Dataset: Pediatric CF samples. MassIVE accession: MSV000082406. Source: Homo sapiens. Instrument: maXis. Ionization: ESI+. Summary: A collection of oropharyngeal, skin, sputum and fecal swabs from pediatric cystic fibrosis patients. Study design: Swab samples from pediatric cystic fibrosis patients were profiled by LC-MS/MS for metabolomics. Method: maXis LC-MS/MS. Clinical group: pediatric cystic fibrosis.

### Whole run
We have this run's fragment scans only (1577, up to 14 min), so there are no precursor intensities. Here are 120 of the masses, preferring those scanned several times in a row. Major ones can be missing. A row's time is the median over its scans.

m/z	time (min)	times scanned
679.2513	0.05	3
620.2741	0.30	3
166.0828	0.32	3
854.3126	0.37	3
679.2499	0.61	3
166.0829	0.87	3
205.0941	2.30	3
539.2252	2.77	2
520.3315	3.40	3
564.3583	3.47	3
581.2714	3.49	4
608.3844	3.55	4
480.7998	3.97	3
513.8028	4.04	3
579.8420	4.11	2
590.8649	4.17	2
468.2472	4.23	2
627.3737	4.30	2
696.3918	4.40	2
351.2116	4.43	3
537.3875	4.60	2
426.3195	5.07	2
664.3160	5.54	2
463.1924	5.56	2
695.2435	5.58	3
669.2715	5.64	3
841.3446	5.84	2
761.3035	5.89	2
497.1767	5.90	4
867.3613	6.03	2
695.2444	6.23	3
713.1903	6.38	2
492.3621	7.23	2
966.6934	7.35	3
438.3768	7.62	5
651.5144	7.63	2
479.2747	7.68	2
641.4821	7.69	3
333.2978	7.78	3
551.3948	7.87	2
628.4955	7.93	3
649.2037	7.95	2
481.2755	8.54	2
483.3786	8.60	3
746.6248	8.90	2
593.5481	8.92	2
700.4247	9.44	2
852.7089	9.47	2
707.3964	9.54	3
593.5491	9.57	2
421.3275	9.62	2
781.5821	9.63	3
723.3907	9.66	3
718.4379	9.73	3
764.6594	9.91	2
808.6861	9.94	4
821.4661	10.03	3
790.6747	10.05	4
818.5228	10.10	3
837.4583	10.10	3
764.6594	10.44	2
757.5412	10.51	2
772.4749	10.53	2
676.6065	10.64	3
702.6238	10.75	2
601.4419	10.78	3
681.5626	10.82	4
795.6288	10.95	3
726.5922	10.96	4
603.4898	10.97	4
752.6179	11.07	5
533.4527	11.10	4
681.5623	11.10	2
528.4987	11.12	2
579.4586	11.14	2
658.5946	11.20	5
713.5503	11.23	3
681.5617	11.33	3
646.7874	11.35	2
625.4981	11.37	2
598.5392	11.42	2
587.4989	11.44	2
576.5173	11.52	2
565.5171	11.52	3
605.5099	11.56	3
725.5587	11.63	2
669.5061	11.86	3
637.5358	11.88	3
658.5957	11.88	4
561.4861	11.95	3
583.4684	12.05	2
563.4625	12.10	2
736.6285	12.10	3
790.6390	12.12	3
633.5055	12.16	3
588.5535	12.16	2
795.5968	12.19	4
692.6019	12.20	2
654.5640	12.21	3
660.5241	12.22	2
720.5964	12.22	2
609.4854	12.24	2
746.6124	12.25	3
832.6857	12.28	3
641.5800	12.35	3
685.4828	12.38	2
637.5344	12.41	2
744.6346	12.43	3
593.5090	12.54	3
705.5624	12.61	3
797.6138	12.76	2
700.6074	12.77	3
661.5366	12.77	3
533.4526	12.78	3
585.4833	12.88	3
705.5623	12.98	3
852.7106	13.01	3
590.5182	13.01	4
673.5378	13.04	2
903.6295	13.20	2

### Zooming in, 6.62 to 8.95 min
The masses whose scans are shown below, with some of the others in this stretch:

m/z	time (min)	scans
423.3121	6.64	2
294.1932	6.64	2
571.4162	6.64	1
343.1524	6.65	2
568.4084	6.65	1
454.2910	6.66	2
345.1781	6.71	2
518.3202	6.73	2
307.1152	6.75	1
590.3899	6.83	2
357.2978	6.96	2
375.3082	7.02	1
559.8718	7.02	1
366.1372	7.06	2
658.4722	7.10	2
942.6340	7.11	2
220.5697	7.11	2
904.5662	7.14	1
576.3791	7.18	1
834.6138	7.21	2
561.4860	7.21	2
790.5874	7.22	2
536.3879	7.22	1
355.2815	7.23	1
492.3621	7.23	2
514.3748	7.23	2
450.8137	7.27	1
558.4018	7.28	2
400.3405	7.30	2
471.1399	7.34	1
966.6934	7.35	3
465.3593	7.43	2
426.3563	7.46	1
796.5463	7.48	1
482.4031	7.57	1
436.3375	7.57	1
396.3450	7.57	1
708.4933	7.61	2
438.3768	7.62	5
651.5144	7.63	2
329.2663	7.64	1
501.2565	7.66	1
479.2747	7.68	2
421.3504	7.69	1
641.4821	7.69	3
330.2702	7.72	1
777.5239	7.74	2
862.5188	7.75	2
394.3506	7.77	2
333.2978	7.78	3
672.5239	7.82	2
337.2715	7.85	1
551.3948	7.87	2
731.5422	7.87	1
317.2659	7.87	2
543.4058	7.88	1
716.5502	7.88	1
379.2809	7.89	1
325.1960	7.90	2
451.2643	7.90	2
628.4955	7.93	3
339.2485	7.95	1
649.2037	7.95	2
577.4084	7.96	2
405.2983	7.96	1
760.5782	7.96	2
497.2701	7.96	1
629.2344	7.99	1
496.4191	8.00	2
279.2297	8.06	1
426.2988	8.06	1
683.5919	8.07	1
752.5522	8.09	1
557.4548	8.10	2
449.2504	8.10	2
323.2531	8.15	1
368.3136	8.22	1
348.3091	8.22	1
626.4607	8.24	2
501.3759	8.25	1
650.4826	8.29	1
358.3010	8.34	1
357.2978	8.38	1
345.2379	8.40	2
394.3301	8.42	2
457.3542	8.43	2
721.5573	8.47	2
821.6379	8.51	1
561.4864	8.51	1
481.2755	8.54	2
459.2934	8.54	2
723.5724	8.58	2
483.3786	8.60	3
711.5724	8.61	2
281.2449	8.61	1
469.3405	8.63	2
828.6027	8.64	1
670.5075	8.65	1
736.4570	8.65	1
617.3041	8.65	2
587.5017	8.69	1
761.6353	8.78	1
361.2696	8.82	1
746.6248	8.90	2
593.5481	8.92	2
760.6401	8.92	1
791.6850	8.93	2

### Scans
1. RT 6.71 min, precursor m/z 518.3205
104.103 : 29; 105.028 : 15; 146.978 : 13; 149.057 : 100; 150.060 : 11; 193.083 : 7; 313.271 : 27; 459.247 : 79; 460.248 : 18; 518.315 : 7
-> Likely the lipid LPC 16:0 (C24H50NO7P, [M+Na]+). (p = 0.82).
Assigned peaks: m/z 313.271 C19H37O3+; m/z 459.247 C21H41NaO7P+ (C3H9N lost); m/z 518.315 C24H50NNaO7P+ (precursor)

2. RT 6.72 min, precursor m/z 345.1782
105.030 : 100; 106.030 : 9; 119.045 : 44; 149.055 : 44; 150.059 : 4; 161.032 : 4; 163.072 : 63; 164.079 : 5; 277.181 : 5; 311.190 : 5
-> Best ion formula, uncertain: C15H31NaO5P+. Another ion of the same compound would help confirm this.

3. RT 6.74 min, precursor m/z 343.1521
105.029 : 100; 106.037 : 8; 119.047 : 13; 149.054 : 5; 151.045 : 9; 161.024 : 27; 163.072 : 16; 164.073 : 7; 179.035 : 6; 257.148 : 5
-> Best ion formula, uncertain: C20H23O5+. Some main peaks are unassigned, so the spectrum may be mixed.

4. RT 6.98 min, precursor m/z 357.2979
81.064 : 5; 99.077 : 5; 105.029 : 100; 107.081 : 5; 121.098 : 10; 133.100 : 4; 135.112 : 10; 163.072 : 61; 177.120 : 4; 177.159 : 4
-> Best ion formula, uncertain: C21H41O4+. Another ion of the same compound would help confirm this. Some main peaks are unassigned, so the spectrum may be mixed.

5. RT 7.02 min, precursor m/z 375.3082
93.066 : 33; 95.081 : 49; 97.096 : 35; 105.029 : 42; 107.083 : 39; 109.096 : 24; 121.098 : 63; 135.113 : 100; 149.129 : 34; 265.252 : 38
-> Best ion formula, uncertain: C21H43O5+. Some main peaks are unassigned, so the spectrum may be mixed.

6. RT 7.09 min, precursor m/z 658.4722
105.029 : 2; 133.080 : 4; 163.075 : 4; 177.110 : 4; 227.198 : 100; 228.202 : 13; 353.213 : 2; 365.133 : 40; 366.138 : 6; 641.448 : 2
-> Best ion formula, uncertain: C32H68NO12+. Some main peaks are unassigned, so the spectrum may be mixed.

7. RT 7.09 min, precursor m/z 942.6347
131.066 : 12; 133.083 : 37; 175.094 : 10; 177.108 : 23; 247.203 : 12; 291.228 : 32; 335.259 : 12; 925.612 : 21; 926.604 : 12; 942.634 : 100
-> No confident formula. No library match.

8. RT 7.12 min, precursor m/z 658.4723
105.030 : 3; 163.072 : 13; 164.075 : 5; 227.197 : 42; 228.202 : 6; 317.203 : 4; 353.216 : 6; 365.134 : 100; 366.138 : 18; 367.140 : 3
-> Best ion formula, uncertain: C32H68NO12+. Some main peaks are unassigned, so the spectrum may be mixed.

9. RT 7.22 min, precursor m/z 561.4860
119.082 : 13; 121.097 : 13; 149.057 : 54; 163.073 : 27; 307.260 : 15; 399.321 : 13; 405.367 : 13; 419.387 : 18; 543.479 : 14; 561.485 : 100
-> Best ion formula, uncertain: C36H65O4+. A better scan would help confirm this. Some main peaks are unassigned, so the spectrum may be mixed.

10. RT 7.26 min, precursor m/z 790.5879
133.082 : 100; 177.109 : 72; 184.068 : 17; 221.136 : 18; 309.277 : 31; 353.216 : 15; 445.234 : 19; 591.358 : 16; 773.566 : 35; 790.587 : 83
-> Best ion formula, uncertain: C39H84NO14+. A better scan would help confirm this.

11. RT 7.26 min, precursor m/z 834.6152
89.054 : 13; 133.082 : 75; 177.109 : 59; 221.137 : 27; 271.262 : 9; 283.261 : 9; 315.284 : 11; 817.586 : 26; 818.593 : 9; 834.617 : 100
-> Best ion formula, uncertain: C41H88NO15+. A better scan would help confirm this. Some main peaks are unassigned, so the spectrum may be mixed.

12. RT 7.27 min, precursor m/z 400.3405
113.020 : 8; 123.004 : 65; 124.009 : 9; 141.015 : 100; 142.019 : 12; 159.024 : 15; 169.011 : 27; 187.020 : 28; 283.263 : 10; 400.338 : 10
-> Best ion formula, uncertain: C23H46NO4+. Some main peaks are unassigned, so the spectrum may be mixed.

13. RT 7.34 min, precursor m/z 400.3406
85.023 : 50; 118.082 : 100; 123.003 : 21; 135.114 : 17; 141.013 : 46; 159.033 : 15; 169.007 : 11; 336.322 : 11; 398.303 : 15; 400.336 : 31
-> The ion is C23H46NO4+. Some main peaks are unassigned, so the spectrum may be mixed.

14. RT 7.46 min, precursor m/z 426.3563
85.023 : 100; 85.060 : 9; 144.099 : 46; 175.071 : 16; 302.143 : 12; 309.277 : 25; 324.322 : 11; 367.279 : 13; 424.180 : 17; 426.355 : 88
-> The ion is C25H48NO4+. Some main peaks are unassigned, so the spectrum may be mixed.

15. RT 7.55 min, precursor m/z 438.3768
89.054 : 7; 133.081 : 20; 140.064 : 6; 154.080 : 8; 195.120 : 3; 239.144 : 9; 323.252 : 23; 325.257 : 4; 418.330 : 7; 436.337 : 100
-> Best ion formula, uncertain: C23H52NO6+. A better scan would help confirm this. Some main peaks are unassigned, so the spectrum may be mixed.

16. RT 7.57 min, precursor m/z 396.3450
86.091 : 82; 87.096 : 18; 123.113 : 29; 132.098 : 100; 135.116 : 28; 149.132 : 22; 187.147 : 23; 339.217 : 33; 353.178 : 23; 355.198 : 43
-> Best ion formula, uncertain: C24H46NO3+. Some main peaks are unassigned, so the spectrum may be mixed.

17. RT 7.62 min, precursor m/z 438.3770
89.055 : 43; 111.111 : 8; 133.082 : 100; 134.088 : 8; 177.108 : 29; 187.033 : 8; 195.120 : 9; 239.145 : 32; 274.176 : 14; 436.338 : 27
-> Best ion formula, uncertain: C23H52NO6+. Some main peaks are unassigned, so the spectrum may be mixed.

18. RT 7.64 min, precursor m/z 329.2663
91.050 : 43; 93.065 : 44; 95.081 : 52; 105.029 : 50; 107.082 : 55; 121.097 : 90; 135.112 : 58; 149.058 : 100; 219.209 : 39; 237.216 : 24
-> No confident formula. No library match.

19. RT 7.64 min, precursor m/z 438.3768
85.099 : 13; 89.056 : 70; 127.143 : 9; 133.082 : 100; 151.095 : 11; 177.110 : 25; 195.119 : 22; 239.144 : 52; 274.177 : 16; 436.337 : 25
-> Best ion formula, uncertain: C23H52NO6+. Some main peaks are unassigned, so the spectrum may be mixed.

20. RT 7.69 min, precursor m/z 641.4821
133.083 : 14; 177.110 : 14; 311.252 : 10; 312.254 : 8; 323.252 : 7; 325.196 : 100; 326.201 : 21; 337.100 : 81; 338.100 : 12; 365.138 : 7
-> Best ion formula, uncertain: C33H69O11+. A better scan would help confirm this.

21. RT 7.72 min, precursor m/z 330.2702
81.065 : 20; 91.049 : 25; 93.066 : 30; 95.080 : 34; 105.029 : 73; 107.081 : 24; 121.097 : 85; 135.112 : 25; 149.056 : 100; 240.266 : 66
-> Low-mass fragments fit 135.112 C5H15N2O2+, 121.097 C4H13N2O2+, 107.081 C3H11N2O2+. No confident formula. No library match.

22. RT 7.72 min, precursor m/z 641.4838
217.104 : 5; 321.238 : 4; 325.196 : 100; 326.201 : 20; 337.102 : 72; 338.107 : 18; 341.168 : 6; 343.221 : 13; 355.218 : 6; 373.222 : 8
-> Best ion formula, uncertain: C33H69O11+. A better scan would help confirm this.

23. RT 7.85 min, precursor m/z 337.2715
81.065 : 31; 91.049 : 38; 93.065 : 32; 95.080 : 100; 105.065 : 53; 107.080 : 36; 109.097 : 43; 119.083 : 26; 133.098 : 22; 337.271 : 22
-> Low-mass fragments fit 107.080 C3H11N2O2+, 105.065 C3H9N2O2+. No confident formula. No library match.

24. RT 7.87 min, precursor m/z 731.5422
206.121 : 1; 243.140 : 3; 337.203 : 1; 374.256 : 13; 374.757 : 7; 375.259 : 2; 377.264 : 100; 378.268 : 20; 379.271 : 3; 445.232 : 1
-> Best ion formula, uncertain: C42H76NaO8+. Another ion of the same compound would help confirm this. (p = 0.66).
Assigned peaks: m/z 377.264 C21H38NaO4+

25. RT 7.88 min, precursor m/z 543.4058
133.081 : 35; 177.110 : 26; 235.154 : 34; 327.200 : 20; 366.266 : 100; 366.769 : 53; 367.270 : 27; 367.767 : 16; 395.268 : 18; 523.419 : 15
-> No confident formula. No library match.

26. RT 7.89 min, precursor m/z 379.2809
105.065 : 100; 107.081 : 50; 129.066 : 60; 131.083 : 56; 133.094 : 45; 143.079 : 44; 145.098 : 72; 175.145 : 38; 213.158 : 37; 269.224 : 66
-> Low-mass fragments fit 129.066 C5H9N2O2+, 107.081 C3H11N2O2+, 105.065 C3H9N2O2+. No confident formula. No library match.

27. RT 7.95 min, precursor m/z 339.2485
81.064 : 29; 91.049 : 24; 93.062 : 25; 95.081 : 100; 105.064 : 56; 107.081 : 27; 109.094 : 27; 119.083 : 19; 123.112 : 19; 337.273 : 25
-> Low-mass fragments fit 107.081 C3H11N2O2+. No confident formula. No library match.

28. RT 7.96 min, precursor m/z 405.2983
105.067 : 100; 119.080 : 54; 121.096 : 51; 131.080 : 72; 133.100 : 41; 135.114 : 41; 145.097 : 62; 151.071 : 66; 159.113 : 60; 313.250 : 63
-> The ion is C25H41O4+. Some main peaks are unassigned, so the spectrum may be mixed.

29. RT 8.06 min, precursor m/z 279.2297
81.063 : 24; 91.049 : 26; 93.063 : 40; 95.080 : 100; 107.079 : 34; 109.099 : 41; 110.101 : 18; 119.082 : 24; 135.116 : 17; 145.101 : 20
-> No confident formula. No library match.

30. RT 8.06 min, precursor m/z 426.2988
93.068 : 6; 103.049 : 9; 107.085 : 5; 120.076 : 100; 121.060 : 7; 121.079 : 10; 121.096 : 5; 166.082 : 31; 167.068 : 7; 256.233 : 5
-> The ion is C27H40NO3+. Some main peaks are unassigned, so the spectrum may be mixed.

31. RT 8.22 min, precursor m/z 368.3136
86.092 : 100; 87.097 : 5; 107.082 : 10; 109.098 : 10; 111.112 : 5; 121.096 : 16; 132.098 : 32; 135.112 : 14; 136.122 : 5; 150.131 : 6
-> The ion is C22H42NO3+. Some main peaks are unassigned, so the spectrum may be mixed.

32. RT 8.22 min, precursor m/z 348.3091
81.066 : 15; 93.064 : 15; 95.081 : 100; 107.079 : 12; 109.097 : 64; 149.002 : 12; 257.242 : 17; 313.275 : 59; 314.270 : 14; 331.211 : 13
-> The ion is C19H42NO4+. Some main peaks are unassigned, so the spectrum may be mixed.

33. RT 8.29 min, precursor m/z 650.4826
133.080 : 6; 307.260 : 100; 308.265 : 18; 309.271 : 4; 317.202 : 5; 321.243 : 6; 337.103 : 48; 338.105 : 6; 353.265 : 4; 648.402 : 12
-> Best ion formula, uncertain: C32H69NNaO10+. Another ion of the same compound would help confirm this. (p = 0.60).
Assigned peaks: m/z 321.243 C20H33O3+

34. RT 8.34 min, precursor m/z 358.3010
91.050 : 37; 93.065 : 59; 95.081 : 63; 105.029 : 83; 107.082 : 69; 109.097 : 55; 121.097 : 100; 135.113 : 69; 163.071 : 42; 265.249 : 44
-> Low-mass fragments fit 121.097 C4H13N2O2+. No confident formula. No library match.

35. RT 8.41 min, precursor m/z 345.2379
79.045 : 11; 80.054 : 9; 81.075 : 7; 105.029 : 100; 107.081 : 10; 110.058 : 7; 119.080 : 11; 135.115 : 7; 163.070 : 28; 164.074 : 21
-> Low-mass fragments fit 107.081 C3H11N2O2+. Tentative formulas, best first: C17H33N2O5+, score 0.11. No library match.

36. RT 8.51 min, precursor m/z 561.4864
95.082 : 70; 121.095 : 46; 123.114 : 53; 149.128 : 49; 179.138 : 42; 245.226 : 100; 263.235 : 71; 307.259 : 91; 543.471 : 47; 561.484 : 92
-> The ion is C36H65O4+. Some main peaks are unassigned, so the spectrum may be mixed.

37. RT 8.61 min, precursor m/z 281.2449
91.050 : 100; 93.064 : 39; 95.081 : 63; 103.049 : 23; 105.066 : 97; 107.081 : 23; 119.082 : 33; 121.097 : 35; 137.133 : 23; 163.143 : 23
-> Low-mass fragments fit 121.097 C4H13N2O2+, 107.081 C3H11N2O2+. No confident formula. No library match.

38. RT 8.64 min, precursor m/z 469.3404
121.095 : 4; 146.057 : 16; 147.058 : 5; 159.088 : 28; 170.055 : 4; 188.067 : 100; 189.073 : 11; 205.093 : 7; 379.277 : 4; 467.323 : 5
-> C29H44N2O3, seen as [M+H]+: FA 18:1 amide of tryptophan.

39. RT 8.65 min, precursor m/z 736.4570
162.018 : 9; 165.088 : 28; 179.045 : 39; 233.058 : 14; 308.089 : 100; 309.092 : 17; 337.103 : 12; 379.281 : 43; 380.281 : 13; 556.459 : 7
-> C39H66N3O8S+; most likely C39H65N3O8S as [M+H]+. No structure assigned. (p = 0.85).
Assigned peaks: m/z 179.045 C8H7N2O3+; m/z 308.089 C10H18N3O6S+

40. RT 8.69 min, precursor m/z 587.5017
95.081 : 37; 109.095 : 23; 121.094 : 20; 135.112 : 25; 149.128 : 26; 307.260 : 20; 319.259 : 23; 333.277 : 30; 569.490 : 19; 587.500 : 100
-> Best ion formula, uncertain: C38H67O4+.

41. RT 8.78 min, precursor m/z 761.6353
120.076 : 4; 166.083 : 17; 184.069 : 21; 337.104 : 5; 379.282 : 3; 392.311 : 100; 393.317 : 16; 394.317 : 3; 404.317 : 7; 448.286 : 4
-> Best ion formula, uncertain: C44H86N2NaO6+. (p = 0.83).
Assigned peaks: m/z 166.083 C7H13NNaO2+; m/z 392.311 C22H43NNaO3+

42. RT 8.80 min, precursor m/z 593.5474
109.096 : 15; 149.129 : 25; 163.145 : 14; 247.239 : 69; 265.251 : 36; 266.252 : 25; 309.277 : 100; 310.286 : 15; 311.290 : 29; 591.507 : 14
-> Best ion formula, uncertain: C38H73O4+. Some main peaks are unassigned, so the spectrum may be mixed.

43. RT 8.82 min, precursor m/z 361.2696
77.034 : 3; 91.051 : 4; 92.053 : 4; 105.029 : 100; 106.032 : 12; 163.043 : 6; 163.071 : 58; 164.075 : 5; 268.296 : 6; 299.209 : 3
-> Tentative formulas, best first: C18H37N2O5+, score 0.14. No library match.

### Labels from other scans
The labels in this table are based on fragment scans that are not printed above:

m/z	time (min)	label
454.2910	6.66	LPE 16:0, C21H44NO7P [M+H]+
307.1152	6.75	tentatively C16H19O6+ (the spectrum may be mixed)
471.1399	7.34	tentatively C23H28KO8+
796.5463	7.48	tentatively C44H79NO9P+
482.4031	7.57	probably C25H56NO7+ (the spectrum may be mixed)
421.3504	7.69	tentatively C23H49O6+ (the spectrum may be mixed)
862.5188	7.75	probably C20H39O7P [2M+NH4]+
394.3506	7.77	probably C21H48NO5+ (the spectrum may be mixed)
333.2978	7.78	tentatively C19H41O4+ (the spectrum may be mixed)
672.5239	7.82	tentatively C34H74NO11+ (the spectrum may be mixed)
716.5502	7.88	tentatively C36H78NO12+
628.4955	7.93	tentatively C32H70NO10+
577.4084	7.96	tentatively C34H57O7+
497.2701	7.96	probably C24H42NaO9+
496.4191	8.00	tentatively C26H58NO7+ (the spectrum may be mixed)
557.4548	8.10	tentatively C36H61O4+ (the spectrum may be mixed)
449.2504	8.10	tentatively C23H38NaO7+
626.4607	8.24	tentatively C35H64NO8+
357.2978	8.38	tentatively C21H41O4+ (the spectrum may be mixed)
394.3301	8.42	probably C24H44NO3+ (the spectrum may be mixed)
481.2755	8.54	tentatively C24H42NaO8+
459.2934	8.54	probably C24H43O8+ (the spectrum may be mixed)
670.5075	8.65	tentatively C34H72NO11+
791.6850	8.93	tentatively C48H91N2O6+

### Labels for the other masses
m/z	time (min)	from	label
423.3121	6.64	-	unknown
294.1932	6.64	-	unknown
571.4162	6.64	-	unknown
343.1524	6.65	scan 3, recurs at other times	tentatively C20H23O5+ (the spectrum may be mixed) (perhaps background, or a peak's tail)
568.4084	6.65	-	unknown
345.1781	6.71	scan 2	tentatively C15H31NaO5P+
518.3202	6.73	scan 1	likely LPC 16:0, C24H50NO7P [M+Na]+
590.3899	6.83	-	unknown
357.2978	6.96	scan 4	tentatively C21H41O4+ (the spectrum may be mixed)
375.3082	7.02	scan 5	tentatively C21H43O5+ (the spectrum may be mixed)
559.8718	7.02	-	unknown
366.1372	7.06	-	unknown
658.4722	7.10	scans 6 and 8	tentatively C32H68NO12+ (the spectrum may be mixed)
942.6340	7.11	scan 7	unknown
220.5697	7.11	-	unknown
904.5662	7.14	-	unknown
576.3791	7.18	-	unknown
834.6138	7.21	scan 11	tentatively C41H88NO15+ (the spectrum may be mixed)
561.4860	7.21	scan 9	tentatively C36H65O4+ (the spectrum may be mixed)
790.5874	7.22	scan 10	tentatively C39H84NO14+
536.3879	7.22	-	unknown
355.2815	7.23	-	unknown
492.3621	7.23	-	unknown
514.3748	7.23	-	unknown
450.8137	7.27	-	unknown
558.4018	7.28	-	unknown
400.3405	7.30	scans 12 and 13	tentatively C23H46NO4+ (the spectrum may be mixed)
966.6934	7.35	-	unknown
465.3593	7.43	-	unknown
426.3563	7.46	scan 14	probably C25H48NO4+ (the spectrum may be mixed)
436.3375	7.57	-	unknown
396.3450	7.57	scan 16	tentatively C24H46NO3+ (the spectrum may be mixed)
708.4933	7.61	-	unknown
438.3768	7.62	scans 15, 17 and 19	tentatively C23H52NO6+ (the spectrum may be mixed)
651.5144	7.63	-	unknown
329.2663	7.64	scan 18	unknown
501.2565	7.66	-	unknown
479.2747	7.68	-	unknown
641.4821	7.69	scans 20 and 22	tentatively C33H69O11+
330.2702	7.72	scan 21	unknown
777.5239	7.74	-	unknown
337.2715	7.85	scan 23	unknown
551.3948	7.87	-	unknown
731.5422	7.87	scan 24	tentatively C42H76NaO8+
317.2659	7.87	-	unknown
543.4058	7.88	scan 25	unknown
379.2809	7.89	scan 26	unknown
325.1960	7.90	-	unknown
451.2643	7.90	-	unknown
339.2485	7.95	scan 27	unknown
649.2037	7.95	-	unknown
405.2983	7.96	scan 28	probably C25H41O4+ (the spectrum may be mixed)
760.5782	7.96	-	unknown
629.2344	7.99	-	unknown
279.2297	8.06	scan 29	unknown
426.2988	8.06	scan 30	probably C27H40NO3+ (the spectrum may be mixed)
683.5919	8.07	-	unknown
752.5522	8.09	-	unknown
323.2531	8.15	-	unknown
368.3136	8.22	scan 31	probably C22H42NO3+ (the spectrum may be mixed)
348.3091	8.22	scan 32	probably C19H42NO4+ (the spectrum may be mixed)
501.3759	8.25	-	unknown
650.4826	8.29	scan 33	tentatively C32H69NNaO10+
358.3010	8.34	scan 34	unknown
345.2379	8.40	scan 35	unknown
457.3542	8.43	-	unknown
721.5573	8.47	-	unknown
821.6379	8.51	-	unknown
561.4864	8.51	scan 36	probably C36H65O4+ (the spectrum may be mixed)
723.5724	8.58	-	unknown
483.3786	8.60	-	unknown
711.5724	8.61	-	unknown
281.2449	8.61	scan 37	unknown
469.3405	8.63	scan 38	putatively FA 18:1 amide of tryptophan, C29H44N2O3 [M+H]+
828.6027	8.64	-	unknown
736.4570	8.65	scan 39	probably C39H65N3O8S [M+H]+
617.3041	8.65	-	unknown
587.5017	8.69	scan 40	tentatively C38H67O4+
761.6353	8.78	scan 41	tentatively C44H86N2NaO6+
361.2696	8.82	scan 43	unknown
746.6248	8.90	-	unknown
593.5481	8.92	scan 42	tentatively C38H73O4+ (the spectrum may be mixed)
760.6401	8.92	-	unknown